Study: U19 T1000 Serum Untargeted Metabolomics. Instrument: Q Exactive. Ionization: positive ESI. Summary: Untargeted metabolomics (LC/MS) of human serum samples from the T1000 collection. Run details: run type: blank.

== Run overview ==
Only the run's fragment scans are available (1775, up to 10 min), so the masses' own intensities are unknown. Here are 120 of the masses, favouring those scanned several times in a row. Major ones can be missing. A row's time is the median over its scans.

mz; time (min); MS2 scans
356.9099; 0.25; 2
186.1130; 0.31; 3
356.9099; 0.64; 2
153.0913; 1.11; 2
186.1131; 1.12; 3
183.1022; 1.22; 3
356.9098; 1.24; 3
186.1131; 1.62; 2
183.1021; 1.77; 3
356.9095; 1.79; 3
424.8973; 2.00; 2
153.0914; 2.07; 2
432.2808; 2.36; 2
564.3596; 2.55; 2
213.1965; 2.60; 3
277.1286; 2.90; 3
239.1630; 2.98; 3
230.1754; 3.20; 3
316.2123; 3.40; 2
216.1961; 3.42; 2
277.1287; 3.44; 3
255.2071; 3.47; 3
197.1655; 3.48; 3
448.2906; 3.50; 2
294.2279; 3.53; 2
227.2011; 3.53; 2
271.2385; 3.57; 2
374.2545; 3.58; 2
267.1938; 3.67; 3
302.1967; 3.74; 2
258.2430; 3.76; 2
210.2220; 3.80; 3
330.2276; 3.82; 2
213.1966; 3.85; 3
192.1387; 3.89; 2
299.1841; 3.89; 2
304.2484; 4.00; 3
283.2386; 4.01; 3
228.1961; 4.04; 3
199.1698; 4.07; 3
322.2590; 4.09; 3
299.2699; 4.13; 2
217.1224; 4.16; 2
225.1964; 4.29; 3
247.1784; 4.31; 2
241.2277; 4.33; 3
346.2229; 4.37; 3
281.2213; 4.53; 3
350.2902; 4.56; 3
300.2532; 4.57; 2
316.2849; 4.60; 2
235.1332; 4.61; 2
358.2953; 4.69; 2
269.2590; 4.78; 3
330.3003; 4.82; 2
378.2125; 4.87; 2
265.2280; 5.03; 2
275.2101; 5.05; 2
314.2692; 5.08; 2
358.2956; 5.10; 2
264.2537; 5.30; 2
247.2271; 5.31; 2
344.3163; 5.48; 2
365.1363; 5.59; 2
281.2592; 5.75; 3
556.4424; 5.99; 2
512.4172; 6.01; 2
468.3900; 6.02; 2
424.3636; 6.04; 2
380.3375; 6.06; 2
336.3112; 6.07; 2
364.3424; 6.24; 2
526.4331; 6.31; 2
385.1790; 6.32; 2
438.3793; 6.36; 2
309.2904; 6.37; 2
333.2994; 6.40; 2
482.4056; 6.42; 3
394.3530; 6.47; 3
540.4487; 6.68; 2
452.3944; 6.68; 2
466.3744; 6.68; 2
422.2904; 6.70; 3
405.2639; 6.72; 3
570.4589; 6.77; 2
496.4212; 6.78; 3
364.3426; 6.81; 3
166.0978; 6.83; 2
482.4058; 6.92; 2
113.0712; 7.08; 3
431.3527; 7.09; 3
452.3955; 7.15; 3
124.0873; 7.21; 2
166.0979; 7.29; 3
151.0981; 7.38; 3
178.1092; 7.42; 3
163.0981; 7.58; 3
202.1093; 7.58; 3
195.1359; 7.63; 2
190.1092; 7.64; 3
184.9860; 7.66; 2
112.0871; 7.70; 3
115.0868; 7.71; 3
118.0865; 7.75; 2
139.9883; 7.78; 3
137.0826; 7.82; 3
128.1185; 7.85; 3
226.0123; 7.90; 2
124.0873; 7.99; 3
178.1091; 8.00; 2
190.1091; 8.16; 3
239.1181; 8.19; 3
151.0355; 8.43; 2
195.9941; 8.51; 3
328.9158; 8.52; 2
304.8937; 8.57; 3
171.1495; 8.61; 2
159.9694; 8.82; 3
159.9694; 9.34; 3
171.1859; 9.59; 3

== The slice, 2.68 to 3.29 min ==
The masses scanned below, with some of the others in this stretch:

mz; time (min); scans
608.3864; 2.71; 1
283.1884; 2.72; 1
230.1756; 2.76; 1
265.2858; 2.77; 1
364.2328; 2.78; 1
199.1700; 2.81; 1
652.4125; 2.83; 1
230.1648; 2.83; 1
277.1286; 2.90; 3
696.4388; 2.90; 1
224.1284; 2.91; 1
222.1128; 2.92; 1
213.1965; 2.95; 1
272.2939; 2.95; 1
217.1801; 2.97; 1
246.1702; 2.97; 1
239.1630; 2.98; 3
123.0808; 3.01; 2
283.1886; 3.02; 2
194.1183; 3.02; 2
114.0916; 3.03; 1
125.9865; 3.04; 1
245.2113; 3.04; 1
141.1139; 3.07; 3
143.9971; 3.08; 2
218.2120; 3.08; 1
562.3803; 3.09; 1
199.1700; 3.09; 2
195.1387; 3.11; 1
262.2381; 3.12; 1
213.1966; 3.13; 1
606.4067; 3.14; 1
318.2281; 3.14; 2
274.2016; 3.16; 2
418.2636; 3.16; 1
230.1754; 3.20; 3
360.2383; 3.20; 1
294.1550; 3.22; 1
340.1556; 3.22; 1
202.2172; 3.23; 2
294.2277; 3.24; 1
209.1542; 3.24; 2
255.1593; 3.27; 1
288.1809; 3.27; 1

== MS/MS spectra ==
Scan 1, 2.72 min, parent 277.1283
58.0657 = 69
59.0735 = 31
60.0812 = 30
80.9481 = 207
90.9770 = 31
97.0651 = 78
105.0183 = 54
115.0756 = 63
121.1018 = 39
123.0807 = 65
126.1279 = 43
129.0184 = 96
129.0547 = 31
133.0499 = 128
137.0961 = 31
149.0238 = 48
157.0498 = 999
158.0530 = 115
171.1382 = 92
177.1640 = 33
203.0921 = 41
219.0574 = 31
Likely Triethyl citrate, CCOC(=O)CC(O)(CC(=O)OCC)C(=O)OCC or a close isomer (C12H20O7, [M+H]+). Class: Carboxylic acids and derivatives.
Ranked candidates for C12H20O7 [M+H]+: 40% Triethyl citrate, CCOC(=O)CC(O)(CC(=O)OCC)C(=O)OCC | 60% not listed
Peak assignments: m/z 97.0651 C6H9O+ | m/z 105.0183 C3H5O4+ | m/z 115.0756 C6H11O2+ | m/z 129.0184 C5H5O4+ | m/z 133.0499 C5H9O4+ | m/z 149.0238 C8H5O3+ | m/z 157.0498 C7H9O4+ | m/z 171.1382 C10H19O2+ | m/z 203.0921 C9H15O5+

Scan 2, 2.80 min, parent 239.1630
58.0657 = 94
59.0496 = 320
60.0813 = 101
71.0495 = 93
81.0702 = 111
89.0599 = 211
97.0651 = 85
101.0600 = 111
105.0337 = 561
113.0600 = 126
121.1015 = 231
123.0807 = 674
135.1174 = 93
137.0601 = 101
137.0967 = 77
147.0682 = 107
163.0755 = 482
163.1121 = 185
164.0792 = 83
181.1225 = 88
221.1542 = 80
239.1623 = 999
Fragments with one fitting formula: 163.1121 C11H15O+, 137.0967 C9H13O+, 135.1174 C10H15+, 121.1015 C9H13+, 113.0600 C6H9O2+, 101.0600 C5H9O2+, 97.0651 C6H9O+, 89.0599 C4H9O2+, 81.0702 C6H9+, 71.0495 C4H7O+, 60.0813 C3H10N+, 59.0496 C3H7O+, 58.0657 C3H8N+. Commonly read as 89.0599 (polyethylene glycol unit), though other structures fit. No formula scored well. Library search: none.

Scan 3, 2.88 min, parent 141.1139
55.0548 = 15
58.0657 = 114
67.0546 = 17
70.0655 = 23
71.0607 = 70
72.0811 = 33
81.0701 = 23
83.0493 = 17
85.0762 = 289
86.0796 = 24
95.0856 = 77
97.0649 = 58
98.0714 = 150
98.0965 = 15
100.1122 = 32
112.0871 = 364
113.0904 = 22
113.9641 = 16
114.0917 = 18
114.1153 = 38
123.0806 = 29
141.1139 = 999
Ion C6H13N4+, likely [M+H]+ of C6H12N4; structure open.
Peak assignments: m/z 55.0548 C4H7+ | m/z 58.0657 C3H8N+ | m/z 70.0655 C4H8N+ | m/z 71.0607 C3H7N2+ | m/z 72.0811 C4H10N+ | m/z 85.0762 C4H9N2+ | m/z 98.0714 C4H8N3+ | m/z 112.0871 C5H10N3+ | m/z 141.1139 C6H13N4+ precursor

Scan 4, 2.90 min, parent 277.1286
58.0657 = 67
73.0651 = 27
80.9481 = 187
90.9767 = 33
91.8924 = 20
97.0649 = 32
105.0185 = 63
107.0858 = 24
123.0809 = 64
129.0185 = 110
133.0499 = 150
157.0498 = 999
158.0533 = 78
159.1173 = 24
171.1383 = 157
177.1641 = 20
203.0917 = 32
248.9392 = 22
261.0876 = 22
Triethyl citrate, CCOC(=O)CC(O)(CC(=O)OCC)C(=O)OCC or a close isomer (C12H20O7, [M+H]+).
Ranked candidates for C12H20O7 [M+H]+: 41% Triethyl citrate, CCOC(=O)CC(O)(CC(=O)OCC)C(=O)OCC | 59% not listed
Peak assignments: m/z 105.0185 C3H5O4+ | m/z 129.0185 C5H5O4+ | m/z 133.0499 C5H9O4+ | m/z 157.0498 C7H9O4+ | m/z 171.1383 C10H19O2+

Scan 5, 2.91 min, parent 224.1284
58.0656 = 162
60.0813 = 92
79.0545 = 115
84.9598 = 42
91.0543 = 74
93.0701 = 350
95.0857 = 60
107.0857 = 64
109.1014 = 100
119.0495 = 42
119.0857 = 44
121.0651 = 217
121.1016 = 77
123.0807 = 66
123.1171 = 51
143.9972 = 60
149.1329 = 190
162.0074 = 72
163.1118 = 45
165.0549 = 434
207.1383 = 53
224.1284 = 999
Composition C12H18NO3+; not identified further.
Peak assignments: m/z 58.0656 C3H8N+ | m/z 60.0813 C3H10N+ | m/z 79.0545 C6H7+ | m/z 91.0543 C7H7+ | m/z 93.0701 C7H9+ | m/z 95.0857 C7H11+ | m/z 107.0857 C8H11+ | m/z 109.1014 C8H13+ | m/z 119.0495 C8H7O+ | m/z 119.0857 C9H11+ | m/z 121.0651 C8H9O+ | m/z 121.1016 C9H13+ | m/z 123.1171 C9H15+ | m/z 149.1329 C11H17+ | m/z 163.1118 C11H15O+ | m/z 165.0549 C9H9O3+ | m/z 224.1284 C12H18NO3+ precursor

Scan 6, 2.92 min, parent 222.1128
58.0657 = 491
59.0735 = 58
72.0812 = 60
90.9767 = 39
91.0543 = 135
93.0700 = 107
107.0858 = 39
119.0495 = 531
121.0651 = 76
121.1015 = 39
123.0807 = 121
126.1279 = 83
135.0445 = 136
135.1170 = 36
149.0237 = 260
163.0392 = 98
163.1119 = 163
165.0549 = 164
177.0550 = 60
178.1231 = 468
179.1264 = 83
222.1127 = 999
Composition C12H16NO3+; not identified further.
Peak assignments: m/z 58.0657 C3H8N+ | m/z 72.0812 C4H10N+ | m/z 91.0543 C7H7+ | m/z 93.0700 C7H9+ | m/z 107.0858 C8H11+ | m/z 119.0495 C8H7O+ | m/z 121.0651 C8H9O+ | m/z 121.1015 C9H13+ | m/z 135.0445 C8H7O2+ | m/z 135.1170 C10H15+ | m/z 149.0237 C8H5O3+ | m/z 163.0392 C9H7O3+ | m/z 163.1119 C11H15O+ | m/z 165.0549 C9H9O3+ | m/z 177.0550 C10H9O3+ | m/z 178.1231 C11H16NO+ | m/z 222.1127 C12H16NO3+ precursor

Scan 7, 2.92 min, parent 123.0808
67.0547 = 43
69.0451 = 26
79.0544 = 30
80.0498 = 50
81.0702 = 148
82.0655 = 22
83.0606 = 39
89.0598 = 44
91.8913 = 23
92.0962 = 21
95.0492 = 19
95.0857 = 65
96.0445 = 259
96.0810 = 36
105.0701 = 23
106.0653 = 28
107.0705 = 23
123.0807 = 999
Ion C8H11O+, likely [M+H]+ of C8H10O; structure open.

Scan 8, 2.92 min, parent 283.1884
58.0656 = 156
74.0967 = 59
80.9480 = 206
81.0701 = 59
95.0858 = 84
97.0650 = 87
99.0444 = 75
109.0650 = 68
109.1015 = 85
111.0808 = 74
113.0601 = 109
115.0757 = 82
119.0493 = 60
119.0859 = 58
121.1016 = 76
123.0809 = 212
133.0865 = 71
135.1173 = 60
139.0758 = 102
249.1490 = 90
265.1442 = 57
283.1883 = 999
Tentative composition C14H28NaO4+. This spectrum alone may not be enough to confirm it.
Peak assignments: m/z 81.0701 C6H9+ | m/z 95.0858 C7H11+ | m/z 97.0650 C6H9O+ | m/z 99.0444 C5H7O2+ | m/z 109.0650 C7H9O+ | m/z 109.1015 C8H13+ | m/z 111.0808 C7H11O+ | m/z 113.0601 C6H9O2+ | m/z 115.0757 C6H11O2+ | m/z 119.0859 C9H11+ | m/z 121.1016 C9H13+ | m/z 135.1173 C10H15+ | m/z 139.0758 C8H11O2+ | m/z 283.1883 C14H28NaO4+ precursor

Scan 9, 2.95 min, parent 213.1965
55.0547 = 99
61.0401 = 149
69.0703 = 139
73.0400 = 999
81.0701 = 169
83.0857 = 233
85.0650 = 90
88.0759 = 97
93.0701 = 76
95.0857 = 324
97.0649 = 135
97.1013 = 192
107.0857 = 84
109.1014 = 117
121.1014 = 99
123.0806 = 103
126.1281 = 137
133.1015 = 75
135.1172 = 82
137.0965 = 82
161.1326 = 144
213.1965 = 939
Ion C12H25N2O+, likely [M+H]+ of C12H24N2O; structure open.
Ranked candidates for C12H24N2O [M+H]+: 20% C=CCCCCCCCCCNC(N)=O (in silico) | 80% not listed
Peak assignments: m/z 55.0547 C4H7+ | m/z 69.0703 C5H9+ | m/z 73.0400 C2H5N2O+ | m/z 81.0701 C6H9+ | m/z 83.0857 C6H11+ | m/z 85.0650 C5H9O+ | m/z 88.0759 C4H10NO+ | m/z 93.0701 C7H9+ | m/z 95.0857 C7H11+ | m/z 97.0649 C6H9O+ | m/z 97.1013 C7H13+ | m/z 107.0857 C8H11+ | m/z 109.1014 C8H13+ | m/z 121.1014 C9H13+ | m/z 126.1281 C8H16N+ | m/z 135.1172 C10H15+ | m/z 213.1965 C12H25N2O+ precursor

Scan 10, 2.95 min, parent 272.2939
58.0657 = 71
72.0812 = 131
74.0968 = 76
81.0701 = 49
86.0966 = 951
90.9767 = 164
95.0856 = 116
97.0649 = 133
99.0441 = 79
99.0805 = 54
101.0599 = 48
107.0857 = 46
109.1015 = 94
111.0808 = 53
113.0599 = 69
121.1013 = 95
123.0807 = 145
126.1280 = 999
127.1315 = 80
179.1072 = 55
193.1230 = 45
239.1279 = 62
Fragments with one fitting formula: 86.0966 C5H12N+, 74.0968 C4H12N+, 72.0812 C4H10N+, 58.0657 C3H8N+. Commonly read as 86.0966 (leucine or isoleucine immonium), though other structures fit. No formula scored well. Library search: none.

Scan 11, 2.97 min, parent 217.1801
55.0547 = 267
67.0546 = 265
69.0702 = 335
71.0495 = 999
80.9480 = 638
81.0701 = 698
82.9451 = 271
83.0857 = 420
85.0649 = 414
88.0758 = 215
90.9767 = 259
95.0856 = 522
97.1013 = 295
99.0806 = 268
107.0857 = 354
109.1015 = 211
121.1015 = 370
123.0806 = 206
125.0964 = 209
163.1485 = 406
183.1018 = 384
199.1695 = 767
Ion C12H25O3+, likely [M+H]+ of C12H24O3; structure open.
Peak assignments: m/z 55.0547 C4H7+ | m/z 67.0546 C5H7+ | m/z 69.0702 C5H9+ | m/z 71.0495 C4H7O+ | m/z 81.0701 C6H9+ | m/z 83.0857 C6H11+ | m/z 85.0649 C5H9O+ | m/z 95.0856 C7H11+ | m/z 97.1013 C7H13+ | m/z 99.0806 C6H11O+ | m/z 107.0857 C8H11+ | m/z 109.1015 C8H13+ | m/z 121.1015 C9H13+ | m/z 163.1485 C12H19+ | m/z 199.1695 C12H23O2+

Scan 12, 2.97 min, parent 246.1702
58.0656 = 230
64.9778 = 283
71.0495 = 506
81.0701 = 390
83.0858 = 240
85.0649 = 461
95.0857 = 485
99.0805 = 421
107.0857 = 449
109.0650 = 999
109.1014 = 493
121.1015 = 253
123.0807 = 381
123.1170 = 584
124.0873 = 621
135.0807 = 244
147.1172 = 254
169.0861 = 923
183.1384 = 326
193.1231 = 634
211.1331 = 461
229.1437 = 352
Composition C12H24NO4+; not identified further.
Peak assignments: m/z 71.0495 C4H7O+ | m/z 81.0701 C6H9+ | m/z 83.0858 C6H11+ | m/z 85.0649 C5H9O+ | m/z 95.0857 C7H11+ | m/z 99.0805 C6H11O+ | m/z 107.0857 C8H11+ | m/z 109.0650 C7H9O+ | m/z 109.1014 C8H13+ | m/z 121.1015 C9H13+ | m/z 123.1170 C9H15+ | m/z 135.0807 C9H11O+ | m/z 147.1172 C11H15+ | m/z 169.0861 C9H13O3+ | m/z 183.1384 C11H19O2+ | m/z 193.1231 C12H17O2+ | m/z 211.1331 C12H19O3+ | m/z 229.1437 C12H21O4+

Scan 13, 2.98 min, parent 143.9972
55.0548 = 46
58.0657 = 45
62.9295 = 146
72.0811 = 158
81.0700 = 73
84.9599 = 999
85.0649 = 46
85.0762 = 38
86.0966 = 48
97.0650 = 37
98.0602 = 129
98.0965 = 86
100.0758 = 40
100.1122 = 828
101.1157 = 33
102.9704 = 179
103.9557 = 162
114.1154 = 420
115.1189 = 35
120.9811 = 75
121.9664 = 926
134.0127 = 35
No formula scored well. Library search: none.

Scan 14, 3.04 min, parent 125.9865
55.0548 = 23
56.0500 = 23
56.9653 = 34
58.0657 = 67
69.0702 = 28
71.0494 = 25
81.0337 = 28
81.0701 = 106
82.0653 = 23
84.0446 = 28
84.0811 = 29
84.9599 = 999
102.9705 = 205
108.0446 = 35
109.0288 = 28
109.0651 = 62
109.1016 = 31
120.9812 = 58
Likely calcium adduct ion: CaC3H4NO2+.

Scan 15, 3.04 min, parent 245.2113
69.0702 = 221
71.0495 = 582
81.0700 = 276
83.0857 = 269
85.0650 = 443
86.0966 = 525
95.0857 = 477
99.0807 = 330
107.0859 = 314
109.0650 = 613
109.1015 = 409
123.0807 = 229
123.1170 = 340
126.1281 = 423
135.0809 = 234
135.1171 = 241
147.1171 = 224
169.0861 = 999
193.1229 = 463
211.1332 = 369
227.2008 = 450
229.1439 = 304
Precursor loses H2O to 227.2008. Fragments with one fitting formula: 99.0807 C6H11O+, 85.0650 C5H9O+, 83.0857 C6H11+, 71.0495 C4H7O+, 69.0702 C5H9+. No formula scored well. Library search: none.

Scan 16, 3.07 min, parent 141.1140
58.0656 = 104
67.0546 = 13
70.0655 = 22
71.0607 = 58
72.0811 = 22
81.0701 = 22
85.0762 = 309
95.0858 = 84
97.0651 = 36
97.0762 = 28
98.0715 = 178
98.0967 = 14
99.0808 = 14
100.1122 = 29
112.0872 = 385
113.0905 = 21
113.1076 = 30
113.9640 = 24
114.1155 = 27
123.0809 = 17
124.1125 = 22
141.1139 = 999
Ion C6H13N4+, likely [M+H]+ of C6H12N4; structure open.
Peak assignments: m/z 58.0656 C3H8N+ | m/z 70.0655 C4H8N+ | m/z 71.0607 C3H7N2+ | m/z 72.0811 C4H10N+ | m/z 85.0762 C4H9N2+ | m/z 97.0762 C5H9N2+ | m/z 98.0715 C4H8N3+ | m/z 112.0872 C5H10N3+ | m/z 141.1139 C6H13N4+ precursor

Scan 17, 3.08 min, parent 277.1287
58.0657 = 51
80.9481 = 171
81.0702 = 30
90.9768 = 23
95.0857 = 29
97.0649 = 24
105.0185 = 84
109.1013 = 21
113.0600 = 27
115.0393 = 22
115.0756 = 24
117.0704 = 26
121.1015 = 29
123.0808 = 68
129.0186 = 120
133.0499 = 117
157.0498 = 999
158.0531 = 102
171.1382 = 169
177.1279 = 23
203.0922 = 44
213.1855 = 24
[M+H]+ of C12H20O7, probably Triethyl citrate, CCOC(=O)CC(O)(CC(=O)OCC)C(=O)OCC.
Ranked candidates for C12H20O7 [M+H]+: 72% Triethyl citrate, CCOC(=O)CC(O)(CC(=O)OCC)C(=O)OCC | 5% CCOC(=O)C1OC(C)(OCC)OC1C(=O)OCC | 3% 2,5-diethoxy-3-ethoxycarbonyl-5-oxopentanoic acid, CCOC(=O)CC(C(=O)OCC)C(OCC)C(=O)O | 3% triethyl 1-hydroxypropane-1,2,3-tricarboxylate, CCOC(=O)CC(C(=O)OCC)C(O)C(=O)OCC | 17% not listed
Peak assignments: m/z 105.0185 C3H5O4+ | m/z 129.0186 C5H5O4+ | m/z 133.0499 C5H9O4+ | m/z 157.0498 C7H9O4+ | m/z 171.1382 C10H19O2+ | m/z 203.0922 C9H15O5+

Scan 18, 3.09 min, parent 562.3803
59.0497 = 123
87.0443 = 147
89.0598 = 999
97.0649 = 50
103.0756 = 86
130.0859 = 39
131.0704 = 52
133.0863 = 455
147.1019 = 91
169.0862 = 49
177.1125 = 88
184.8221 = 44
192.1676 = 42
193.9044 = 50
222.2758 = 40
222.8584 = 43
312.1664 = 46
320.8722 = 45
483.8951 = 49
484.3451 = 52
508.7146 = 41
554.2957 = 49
Ion C25H56NO12+, likely [M+NH4]+ of C25H52O12; structure open. Class: Organooxygen compounds.
Ranked candidates for C25H52O12 [M+NH4]+: 6% CC(C)OCCOCCOCCOCCOCCOCCOCCOCCOCCOCCOCCO | 5% CCOCCOCCOCCOCCOCCOCCOCCOCCOCCOCCOCCOC | 4% CC(COCCOCCOCCOCCOCCO)OCC(C)OCC(C)OCCOCCOCCO (in silico) | 85% not listed
Peak assignments: m/z 59.0497 C3H7O+ | m/z 87.0443 C4H7O2+ | m/z 89.0598 C4H9O2+ | m/z 97.0649 C6H9O+ | m/z 103.0756 C5H11O2+ | m/z 131.0704 C6H11O3+ | m/z 133.0863 C6H13O3+ | m/z 147.1019 C7H15O3+ | m/z 169.0862 C9H13O3+ | m/z 177.1125 C8H17O4+

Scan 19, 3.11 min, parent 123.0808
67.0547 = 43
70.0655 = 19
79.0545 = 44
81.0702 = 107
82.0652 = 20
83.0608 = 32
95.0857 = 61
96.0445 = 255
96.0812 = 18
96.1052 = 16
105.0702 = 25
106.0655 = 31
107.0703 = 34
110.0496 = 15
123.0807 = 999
Ion C8H11O+, likely [M+H]+ of C8H10O; structure open.

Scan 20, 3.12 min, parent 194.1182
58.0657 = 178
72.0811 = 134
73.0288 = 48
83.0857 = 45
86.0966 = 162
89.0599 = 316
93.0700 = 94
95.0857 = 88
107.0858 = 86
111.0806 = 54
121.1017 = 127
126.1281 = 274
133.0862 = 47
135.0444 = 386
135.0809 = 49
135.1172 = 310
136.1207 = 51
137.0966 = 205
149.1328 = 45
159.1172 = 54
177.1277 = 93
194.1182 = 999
Ion C11H16NO2+, likely [M+H]+ of C11H15NO2; structure open.
Peak assignments: m/z 58.0657 C3H8N+ | m/z 72.0811 C4H10N+ | m/z 73.0288 C3H5O2+ | m/z 83.0857 C6H11+ | m/z 86.0966 C5H12N+ | m/z 93.0700 C7H9+ | m/z 95.0857 C7H11+ | m/z 107.0858 C8H11+ | m/z 111.0806 C7H11O+ | m/z 121.1017 C9H13+ | m/z 135.0444 C8H7O2+ | m/z 135.0809 C9H11O+ | m/z 135.1172 C10H15+ | m/z 137.0966 C9H13O+ | m/z 194.1182 C11H16NO2+ precursor

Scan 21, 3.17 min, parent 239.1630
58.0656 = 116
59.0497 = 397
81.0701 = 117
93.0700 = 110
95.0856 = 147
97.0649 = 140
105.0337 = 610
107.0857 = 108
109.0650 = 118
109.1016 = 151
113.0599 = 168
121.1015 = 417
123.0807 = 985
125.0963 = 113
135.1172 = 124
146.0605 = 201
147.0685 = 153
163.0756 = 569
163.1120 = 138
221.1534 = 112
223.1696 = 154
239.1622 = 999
Appears at about the same time as scan 11, and together they fit one molecule, C12H24O3, as [M+H]+ there and [M+Na]+ here. Without that clue: Precursor loses H2O to 221.1534. Fragments with one fitting formula: 163.1120 C11H15O+, 135.1172 C10H15+, 125.0963 C8H13O+, 121.1015 C9H13+, 113.0599 C6H9O2+, 109.1016 C8H13+, 109.0650 C7H9O+, 107.0857 C8H11+, 97.0649 C6H9O+, 95.0856 C7H11+, 93.0700 C7H9+, 81.0701 C6H9+, 59.0497 C3H7O+, 58.0656 C3H8N+. No formula scored well. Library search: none.

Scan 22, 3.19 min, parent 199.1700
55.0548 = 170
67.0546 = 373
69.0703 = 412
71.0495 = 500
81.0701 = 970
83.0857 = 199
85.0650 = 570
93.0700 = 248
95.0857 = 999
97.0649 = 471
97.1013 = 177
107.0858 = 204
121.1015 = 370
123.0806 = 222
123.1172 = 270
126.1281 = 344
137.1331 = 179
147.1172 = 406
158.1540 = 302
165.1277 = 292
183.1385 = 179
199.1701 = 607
Fragments with one fitting formula: 137.1331 C10H17+, 126.1281 C8H16N+, 123.1172 C9H15+, 97.1013 C7H13+, 97.0649 C6H9O+, 95.0857 C7H11+, 85.0650 C5H9O+, 83.0857 C6H11+, 81.0701 C6H9+, 71.0495 C4H7O+, 69.0703 C5H9+, 67.0546 C5H7+, 55.0548 C4H7+. No formula scored well. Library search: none.

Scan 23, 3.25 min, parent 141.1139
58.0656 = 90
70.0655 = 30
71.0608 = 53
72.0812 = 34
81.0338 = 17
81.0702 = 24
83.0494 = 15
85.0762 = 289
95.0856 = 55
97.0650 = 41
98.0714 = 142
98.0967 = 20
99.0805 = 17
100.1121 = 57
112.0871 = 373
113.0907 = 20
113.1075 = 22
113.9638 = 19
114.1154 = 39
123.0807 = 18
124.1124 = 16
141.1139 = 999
Ion C6H13N4+, likely [M+H]+ of C6H12N4; structure open.
Peak assignments: m/z 58.0656 C3H8N+ | m/z 70.0655 C4H8N+ | m/z 71.0608 C3H7N2+ | m/z 72.0812 C4H10N+ | m/z 85.0762 C4H9N2+ | m/z 98.0714 C4H8N3+ | m/z 112.0871 C5H10N3+ | m/z 141.1139 C6H13N4+ precursor

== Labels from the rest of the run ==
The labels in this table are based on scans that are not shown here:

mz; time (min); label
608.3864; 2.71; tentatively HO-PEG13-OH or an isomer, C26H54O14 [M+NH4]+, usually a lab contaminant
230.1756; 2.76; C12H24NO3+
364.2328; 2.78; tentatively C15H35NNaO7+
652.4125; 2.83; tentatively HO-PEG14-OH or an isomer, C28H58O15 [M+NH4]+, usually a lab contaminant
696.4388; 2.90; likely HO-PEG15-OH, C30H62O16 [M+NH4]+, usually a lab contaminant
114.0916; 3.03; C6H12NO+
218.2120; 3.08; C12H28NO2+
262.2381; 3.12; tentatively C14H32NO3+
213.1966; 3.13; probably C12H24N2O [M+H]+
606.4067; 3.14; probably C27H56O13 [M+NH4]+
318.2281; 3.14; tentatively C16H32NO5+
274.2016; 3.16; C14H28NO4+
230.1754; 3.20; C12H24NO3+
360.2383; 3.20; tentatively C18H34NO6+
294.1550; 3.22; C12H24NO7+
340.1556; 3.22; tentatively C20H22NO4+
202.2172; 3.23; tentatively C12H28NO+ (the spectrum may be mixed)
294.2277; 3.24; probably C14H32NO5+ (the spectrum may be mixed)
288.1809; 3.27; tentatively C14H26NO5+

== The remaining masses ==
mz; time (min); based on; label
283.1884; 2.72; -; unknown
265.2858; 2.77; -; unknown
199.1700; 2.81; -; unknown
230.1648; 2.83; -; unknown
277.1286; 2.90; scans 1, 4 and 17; likely Triethyl citrate or an isomer, C12H20O7 [M+H]+, usually a lab contaminant
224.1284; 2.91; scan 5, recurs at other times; C12H18NO3+ (perhaps background, or a peak's tail)
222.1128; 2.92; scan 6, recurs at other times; C12H16NO3+ (perhaps background, or a peak's tail)
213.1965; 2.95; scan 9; probably C12H24N2O [M+H]+
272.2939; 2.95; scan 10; unknown
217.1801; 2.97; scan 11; probably C12H24O3 [M+H]+
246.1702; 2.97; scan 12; C12H24NO4+
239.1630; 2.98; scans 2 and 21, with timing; probably [M+Na]+ of the molecule that gives 217.1801 (C12H24O3)
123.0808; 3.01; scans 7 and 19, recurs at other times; probably C8H10O [M+H]+ (perhaps background, or a peak's tail)
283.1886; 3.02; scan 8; tentatively C14H28NaO4+
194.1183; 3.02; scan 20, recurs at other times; probably C11H15NO2 [M+H]+ (perhaps background, or a peak's tail)
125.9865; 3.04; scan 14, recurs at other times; probably a calcium adduct ion (perhaps background, or a peak's tail)
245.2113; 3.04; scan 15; unknown
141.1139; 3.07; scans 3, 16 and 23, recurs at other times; probably C6H12N4 [M+H]+ (perhaps background, or a peak's tail)
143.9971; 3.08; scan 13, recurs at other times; unknown (perhaps background, or a peak's tail)
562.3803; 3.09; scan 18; probably C25H52O12 [M+NH4]+
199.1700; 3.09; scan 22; unknown
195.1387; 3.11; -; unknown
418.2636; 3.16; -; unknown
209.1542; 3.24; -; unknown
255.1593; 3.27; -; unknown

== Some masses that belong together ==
- At 2.97 min, 2 masses probably come from one molecule, C12H24O3: 217.1801 [M+H]+ and 239.1630 [M+Na]+.